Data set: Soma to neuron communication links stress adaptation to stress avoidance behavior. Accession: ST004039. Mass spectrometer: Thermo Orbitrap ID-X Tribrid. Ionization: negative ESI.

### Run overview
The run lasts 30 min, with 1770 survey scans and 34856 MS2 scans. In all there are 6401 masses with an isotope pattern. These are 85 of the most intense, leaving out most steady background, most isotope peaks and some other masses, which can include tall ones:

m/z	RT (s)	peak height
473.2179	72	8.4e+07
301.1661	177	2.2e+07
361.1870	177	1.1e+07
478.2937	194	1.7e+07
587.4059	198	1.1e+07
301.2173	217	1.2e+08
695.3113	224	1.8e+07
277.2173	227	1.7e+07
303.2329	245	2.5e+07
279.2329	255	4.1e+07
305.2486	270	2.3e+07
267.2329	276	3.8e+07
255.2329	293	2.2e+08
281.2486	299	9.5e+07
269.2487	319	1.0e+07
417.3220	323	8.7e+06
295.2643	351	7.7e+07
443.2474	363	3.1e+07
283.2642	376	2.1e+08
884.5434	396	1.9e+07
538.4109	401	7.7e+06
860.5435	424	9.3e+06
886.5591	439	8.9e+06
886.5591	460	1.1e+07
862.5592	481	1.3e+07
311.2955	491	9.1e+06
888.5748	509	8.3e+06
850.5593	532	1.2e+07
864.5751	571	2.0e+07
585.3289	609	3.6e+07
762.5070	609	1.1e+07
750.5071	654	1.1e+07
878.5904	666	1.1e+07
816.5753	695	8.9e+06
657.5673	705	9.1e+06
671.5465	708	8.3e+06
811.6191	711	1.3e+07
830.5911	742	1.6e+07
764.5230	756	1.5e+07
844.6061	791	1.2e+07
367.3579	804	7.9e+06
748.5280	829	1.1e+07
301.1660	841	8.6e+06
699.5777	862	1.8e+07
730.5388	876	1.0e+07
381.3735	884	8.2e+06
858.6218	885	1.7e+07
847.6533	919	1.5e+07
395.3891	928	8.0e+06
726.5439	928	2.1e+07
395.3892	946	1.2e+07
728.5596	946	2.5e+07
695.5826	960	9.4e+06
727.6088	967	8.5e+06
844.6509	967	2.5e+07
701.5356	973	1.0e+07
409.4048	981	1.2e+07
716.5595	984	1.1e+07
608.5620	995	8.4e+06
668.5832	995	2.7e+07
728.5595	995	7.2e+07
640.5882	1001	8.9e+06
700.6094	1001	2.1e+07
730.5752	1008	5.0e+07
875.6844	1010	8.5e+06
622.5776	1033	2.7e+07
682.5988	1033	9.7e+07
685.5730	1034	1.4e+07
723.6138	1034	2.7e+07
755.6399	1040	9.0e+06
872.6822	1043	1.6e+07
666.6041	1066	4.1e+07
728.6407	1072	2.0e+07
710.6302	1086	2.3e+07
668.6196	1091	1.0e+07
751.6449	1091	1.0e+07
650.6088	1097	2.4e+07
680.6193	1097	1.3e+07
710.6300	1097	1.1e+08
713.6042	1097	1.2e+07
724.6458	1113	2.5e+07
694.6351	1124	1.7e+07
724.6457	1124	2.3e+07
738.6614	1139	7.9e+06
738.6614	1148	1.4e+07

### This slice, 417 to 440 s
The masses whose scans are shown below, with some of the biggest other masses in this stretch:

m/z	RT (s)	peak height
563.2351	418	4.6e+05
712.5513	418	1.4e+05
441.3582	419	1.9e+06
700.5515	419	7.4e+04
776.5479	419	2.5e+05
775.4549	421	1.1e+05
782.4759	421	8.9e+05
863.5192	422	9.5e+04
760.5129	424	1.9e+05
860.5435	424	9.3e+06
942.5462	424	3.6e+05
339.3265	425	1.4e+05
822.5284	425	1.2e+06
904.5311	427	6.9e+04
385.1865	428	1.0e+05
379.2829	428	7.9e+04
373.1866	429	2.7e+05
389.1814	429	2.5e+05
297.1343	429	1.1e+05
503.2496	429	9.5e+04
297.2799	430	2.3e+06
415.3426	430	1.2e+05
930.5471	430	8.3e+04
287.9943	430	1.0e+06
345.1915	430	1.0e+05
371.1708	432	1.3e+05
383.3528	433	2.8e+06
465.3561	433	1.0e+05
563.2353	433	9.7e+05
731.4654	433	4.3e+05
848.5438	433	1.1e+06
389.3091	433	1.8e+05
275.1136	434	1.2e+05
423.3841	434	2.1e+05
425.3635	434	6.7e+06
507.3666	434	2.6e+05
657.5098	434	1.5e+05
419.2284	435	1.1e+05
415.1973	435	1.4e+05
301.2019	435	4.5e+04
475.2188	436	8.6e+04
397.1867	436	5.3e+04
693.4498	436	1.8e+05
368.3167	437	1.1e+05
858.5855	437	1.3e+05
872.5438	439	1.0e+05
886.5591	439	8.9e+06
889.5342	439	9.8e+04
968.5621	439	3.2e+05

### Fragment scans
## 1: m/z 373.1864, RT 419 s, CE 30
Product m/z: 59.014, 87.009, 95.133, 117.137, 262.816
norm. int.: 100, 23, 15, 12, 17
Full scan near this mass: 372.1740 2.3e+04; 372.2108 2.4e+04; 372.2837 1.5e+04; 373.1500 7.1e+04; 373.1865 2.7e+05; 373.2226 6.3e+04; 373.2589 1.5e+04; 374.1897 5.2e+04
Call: Ion formula C18H29O8-; adduct and structure open.
Peak assignments: 87.009 = C3H3O3-; 59.014 = C2H3O2-

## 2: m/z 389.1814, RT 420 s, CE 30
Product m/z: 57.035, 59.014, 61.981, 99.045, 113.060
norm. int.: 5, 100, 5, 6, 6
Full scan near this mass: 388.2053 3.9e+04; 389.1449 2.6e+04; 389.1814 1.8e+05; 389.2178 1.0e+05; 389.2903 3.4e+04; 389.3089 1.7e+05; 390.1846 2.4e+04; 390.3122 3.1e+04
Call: Ion formula C18H29O9-; adduct and structure open.
Peak assignments: 113.060 = C6H9O2-; 99.045 = C5H7O2-; 59.014 = C2H3O2-; 57.035 = C3H5O-

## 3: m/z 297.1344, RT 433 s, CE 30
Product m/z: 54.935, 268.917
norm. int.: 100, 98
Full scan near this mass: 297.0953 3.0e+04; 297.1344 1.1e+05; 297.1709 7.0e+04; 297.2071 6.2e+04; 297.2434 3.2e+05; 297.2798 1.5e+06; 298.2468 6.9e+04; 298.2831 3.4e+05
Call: Ion formula probably C15H21O6-. A better scan would help confirm this. The spectrum may be mixed.

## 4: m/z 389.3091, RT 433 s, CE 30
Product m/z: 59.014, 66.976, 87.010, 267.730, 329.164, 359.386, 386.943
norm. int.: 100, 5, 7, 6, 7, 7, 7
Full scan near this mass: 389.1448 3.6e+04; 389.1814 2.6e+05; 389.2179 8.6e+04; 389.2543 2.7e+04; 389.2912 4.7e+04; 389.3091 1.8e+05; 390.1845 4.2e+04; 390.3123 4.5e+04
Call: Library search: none. Ranked ion formulas (unconfirmed): C22H45O3S- 0.12. The spectrum may be mixed.

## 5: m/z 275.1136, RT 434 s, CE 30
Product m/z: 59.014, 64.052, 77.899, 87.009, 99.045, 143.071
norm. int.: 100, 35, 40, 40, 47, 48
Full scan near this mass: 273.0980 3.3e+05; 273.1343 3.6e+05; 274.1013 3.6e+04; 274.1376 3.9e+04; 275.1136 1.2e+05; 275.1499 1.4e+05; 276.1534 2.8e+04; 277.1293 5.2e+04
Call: Ion formula probably C12H19O7-. The spectrum may be mixed.
Peak assignments: 143.071 = C7H11O3-; 99.045 = C5H7O2-; 87.009 = C3H3O3-; 59.014 = C2H3O2-

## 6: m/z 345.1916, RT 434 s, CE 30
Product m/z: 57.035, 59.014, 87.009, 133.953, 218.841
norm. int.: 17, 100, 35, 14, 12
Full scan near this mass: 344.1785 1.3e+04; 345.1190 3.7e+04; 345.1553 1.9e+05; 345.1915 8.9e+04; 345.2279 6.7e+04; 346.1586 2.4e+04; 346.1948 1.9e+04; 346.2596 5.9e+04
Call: Ion formula probably C17H29O7-. The spectrum may be mixed.
Peak assignments: 87.009 = C3H3O3-; 59.014 = C2H3O2-; 57.035 = C3H5O-

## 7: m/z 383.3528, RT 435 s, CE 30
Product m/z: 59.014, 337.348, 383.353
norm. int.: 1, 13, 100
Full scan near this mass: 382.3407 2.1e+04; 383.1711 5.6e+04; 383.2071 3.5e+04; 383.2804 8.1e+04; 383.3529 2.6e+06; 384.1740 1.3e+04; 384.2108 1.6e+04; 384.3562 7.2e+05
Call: Ion formula C24H47O3-; adduct and structure open. Likely class: Fatty Acyls.
Peak assignments: 383.353 = C24H47O3- precursor; 337.348 = C23H45O-; 59.014 = C2H3O2-

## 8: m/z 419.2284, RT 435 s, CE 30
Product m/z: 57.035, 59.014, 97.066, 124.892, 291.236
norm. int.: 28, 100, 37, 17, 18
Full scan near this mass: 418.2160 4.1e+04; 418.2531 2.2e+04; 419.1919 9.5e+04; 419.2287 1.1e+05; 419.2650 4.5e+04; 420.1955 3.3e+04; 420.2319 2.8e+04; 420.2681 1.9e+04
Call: Ion formula probably C20H35O9-. The spectrum may be mixed.
Peak assignments: 97.066 = C6H9O-; 59.014 = C2H3O2-; 57.035 = C3H5O-

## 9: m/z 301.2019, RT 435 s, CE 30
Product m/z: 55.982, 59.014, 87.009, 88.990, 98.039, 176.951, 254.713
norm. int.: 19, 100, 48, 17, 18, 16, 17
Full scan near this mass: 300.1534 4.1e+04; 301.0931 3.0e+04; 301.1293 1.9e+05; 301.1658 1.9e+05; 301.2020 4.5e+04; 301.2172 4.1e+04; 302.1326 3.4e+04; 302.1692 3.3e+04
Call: Ion formula C16H29O5-; adduct and structure open. A better scan would help confirm this. The spectrum may be mixed.
Peak assignments: 87.009 = C3H3O3-; 59.014 = C2H3O2-

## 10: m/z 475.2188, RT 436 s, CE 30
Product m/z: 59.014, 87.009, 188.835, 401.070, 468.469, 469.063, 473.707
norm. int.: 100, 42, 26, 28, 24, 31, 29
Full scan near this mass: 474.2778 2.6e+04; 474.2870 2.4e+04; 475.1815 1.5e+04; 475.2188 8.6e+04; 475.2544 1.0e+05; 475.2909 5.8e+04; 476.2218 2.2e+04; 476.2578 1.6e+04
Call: Ion formula probably C22H35O11-. A better scan would help confirm this. The spectrum may be mixed.
Peak assignments: 87.009 = C3H3O3-; 59.014 = C2H3O2-

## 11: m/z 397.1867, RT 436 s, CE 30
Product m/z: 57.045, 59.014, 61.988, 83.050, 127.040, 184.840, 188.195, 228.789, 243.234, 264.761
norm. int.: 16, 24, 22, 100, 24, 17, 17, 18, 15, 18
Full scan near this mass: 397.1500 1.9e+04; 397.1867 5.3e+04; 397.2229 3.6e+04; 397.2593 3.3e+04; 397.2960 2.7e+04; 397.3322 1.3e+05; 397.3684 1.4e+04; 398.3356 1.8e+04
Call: Ion formula probably C20H29O8-. A better scan would help confirm this. The spectrum may be mixed.
Peak assignments: 127.040 = C6H7O3-; 83.050 = C5H7O-; 59.014 = C2H3O2-

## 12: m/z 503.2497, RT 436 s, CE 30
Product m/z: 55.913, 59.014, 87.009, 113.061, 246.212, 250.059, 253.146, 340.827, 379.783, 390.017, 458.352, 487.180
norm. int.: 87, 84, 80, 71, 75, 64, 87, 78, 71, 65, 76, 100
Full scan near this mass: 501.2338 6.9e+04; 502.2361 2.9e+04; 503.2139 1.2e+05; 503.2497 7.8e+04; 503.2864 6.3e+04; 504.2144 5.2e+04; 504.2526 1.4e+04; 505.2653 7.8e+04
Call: Ion formula probably C24H39O11-. This ion alone may not settle the call. The spectrum may be mixed.

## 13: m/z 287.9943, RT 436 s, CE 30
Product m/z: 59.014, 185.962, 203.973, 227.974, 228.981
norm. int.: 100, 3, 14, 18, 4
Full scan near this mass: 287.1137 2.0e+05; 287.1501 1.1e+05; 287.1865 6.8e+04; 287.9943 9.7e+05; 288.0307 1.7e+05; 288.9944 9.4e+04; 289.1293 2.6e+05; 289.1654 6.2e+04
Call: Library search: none. Ranked ion formulas (unconfirmed): C8H8N3O5P2- 0.53; C6H11NO8PS- 0.21. The first would be C8H9N3O5P2 as [M-H]-. Assuming C8H8N3O5P2-: fragments: 227.974 C6H4N3O3P2-, 203.973 C4H4N3O3P2-, 59.014 C2H3O2-. Neutral losses: C2H4O2 to 227.974.

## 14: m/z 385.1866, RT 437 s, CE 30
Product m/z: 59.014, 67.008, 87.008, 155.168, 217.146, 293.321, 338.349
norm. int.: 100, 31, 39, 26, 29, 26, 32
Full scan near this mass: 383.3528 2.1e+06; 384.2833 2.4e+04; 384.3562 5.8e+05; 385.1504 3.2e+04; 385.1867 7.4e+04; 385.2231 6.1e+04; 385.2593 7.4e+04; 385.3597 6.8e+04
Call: Ion formula C19H29O8-; adduct and structure open. A better scan would help confirm this. The spectrum may be mixed.

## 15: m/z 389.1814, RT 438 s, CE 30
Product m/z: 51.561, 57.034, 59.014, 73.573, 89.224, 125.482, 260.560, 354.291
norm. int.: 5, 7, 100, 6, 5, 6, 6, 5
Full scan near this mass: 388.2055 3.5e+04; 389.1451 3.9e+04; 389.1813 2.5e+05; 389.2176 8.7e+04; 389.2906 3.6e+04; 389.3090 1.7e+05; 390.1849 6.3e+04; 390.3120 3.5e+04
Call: Ion formula C18H29O9-; adduct and structure open. The spectrum may be mixed.
Peak assignments: 59.014 = C2H3O2-; 57.034 = C3H5O-

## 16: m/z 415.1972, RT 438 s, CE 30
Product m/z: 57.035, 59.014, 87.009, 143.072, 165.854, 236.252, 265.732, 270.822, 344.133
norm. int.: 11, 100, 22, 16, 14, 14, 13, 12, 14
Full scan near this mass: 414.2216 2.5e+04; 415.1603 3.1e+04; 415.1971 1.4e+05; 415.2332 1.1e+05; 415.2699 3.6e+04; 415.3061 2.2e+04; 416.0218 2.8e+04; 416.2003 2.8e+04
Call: Ion formula probably C20H31O9-. The spectrum may be mixed.
Peak assignments: 143.072 = C7H11O3-; 87.009 = C3H3O3-; 59.014 = C2H3O2-; 57.035 = C3H5O-

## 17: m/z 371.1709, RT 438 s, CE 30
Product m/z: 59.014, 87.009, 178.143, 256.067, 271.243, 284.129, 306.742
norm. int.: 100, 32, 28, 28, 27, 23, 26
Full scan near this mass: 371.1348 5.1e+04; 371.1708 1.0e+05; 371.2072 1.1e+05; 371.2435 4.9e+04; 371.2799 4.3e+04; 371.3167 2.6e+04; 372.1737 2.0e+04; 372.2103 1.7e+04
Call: Ion formula probably C18H27O8-. The spectrum may be mixed.
Peak assignments: 87.009 = C3H3O3-; 59.014 = C2H3O2-

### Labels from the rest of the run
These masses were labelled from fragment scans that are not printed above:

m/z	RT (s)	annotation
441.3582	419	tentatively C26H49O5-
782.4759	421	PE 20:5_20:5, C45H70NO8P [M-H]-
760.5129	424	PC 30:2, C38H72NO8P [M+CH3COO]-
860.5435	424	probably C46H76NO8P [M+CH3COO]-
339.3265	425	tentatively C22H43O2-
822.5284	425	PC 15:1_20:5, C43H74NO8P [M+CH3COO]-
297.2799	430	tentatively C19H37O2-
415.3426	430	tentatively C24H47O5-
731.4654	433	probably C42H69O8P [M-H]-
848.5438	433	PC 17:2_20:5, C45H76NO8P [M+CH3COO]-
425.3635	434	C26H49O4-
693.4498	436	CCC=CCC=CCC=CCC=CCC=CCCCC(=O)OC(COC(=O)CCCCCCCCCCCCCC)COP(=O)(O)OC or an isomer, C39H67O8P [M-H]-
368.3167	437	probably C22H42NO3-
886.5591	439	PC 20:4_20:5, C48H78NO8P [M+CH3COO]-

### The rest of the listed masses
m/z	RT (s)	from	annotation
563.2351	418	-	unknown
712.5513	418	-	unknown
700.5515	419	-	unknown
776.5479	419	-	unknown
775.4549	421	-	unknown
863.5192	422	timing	probably [M+NO3]- of the molecule that gives 860.5435 (C46H76NO8P)
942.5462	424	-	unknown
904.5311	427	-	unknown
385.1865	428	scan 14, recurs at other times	probably C19H29O8- (the spectrum may be mixed) (perhaps background, or a peak's tail)
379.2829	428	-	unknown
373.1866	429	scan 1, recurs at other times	C18H29O8- (perhaps background, or a peak's tail)
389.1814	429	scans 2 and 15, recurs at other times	C18H29O9- (perhaps background, or a peak's tail)
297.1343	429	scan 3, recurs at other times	tentatively C15H21O6- (the spectrum may be mixed) (perhaps background, or a peak's tail)
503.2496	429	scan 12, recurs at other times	tentatively C24H39O11- (the spectrum may be mixed) (perhaps background, or a peak's tail)
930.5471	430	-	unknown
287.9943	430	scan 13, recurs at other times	unknown (perhaps background, or a peak's tail)
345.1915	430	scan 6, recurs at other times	tentatively C17H29O7- (the spectrum may be mixed) (perhaps background, or a peak's tail)
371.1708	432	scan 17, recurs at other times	tentatively C18H27O8- (the spectrum may be mixed) (perhaps background, or a peak's tail)
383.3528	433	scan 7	C24H47O3-
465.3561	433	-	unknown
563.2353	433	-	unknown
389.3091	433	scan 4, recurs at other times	unknown (perhaps background, or a peak's tail)
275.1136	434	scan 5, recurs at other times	tentatively C12H19O7- (the spectrum may be mixed) (perhaps background, or a peak's tail)
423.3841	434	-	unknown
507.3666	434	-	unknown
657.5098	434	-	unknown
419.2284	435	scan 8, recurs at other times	tentatively C20H35O9- (the spectrum may be mixed) (perhaps background, or a peak's tail)
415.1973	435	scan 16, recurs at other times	tentatively C20H31O9- (the spectrum may be mixed) (perhaps background, or a peak's tail)
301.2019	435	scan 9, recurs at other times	probably C16H29O5- (the spectrum may be mixed) (perhaps background, or a peak's tail)
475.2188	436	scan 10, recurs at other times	tentatively C22H35O11- (the spectrum may be mixed) (perhaps background, or a peak's tail)
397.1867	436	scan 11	tentatively C20H29O8- (the spectrum may be mixed)
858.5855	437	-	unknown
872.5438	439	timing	probably [M+HCOO]- of the molecule that gives 886.5591 (PC 20:4_20:5)
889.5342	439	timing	probably [M+NO3]- of the molecule that gives 886.5591 (PC 20:4_20:5)
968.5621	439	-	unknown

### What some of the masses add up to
- At 424 s, 2 masses probably come from one molecule, C46H76NO8P: 860.5435 [M+CH3COO]- and 863.5192 [M+NO3]-.
- At 439 s, 3 masses probably come from one molecule, PC 20:4_20:5 (C48H78NO8P): 886.5591 [M+CH3COO]-, 872.5438 [M+HCOO]- and 889.5342 [M+NO3]-.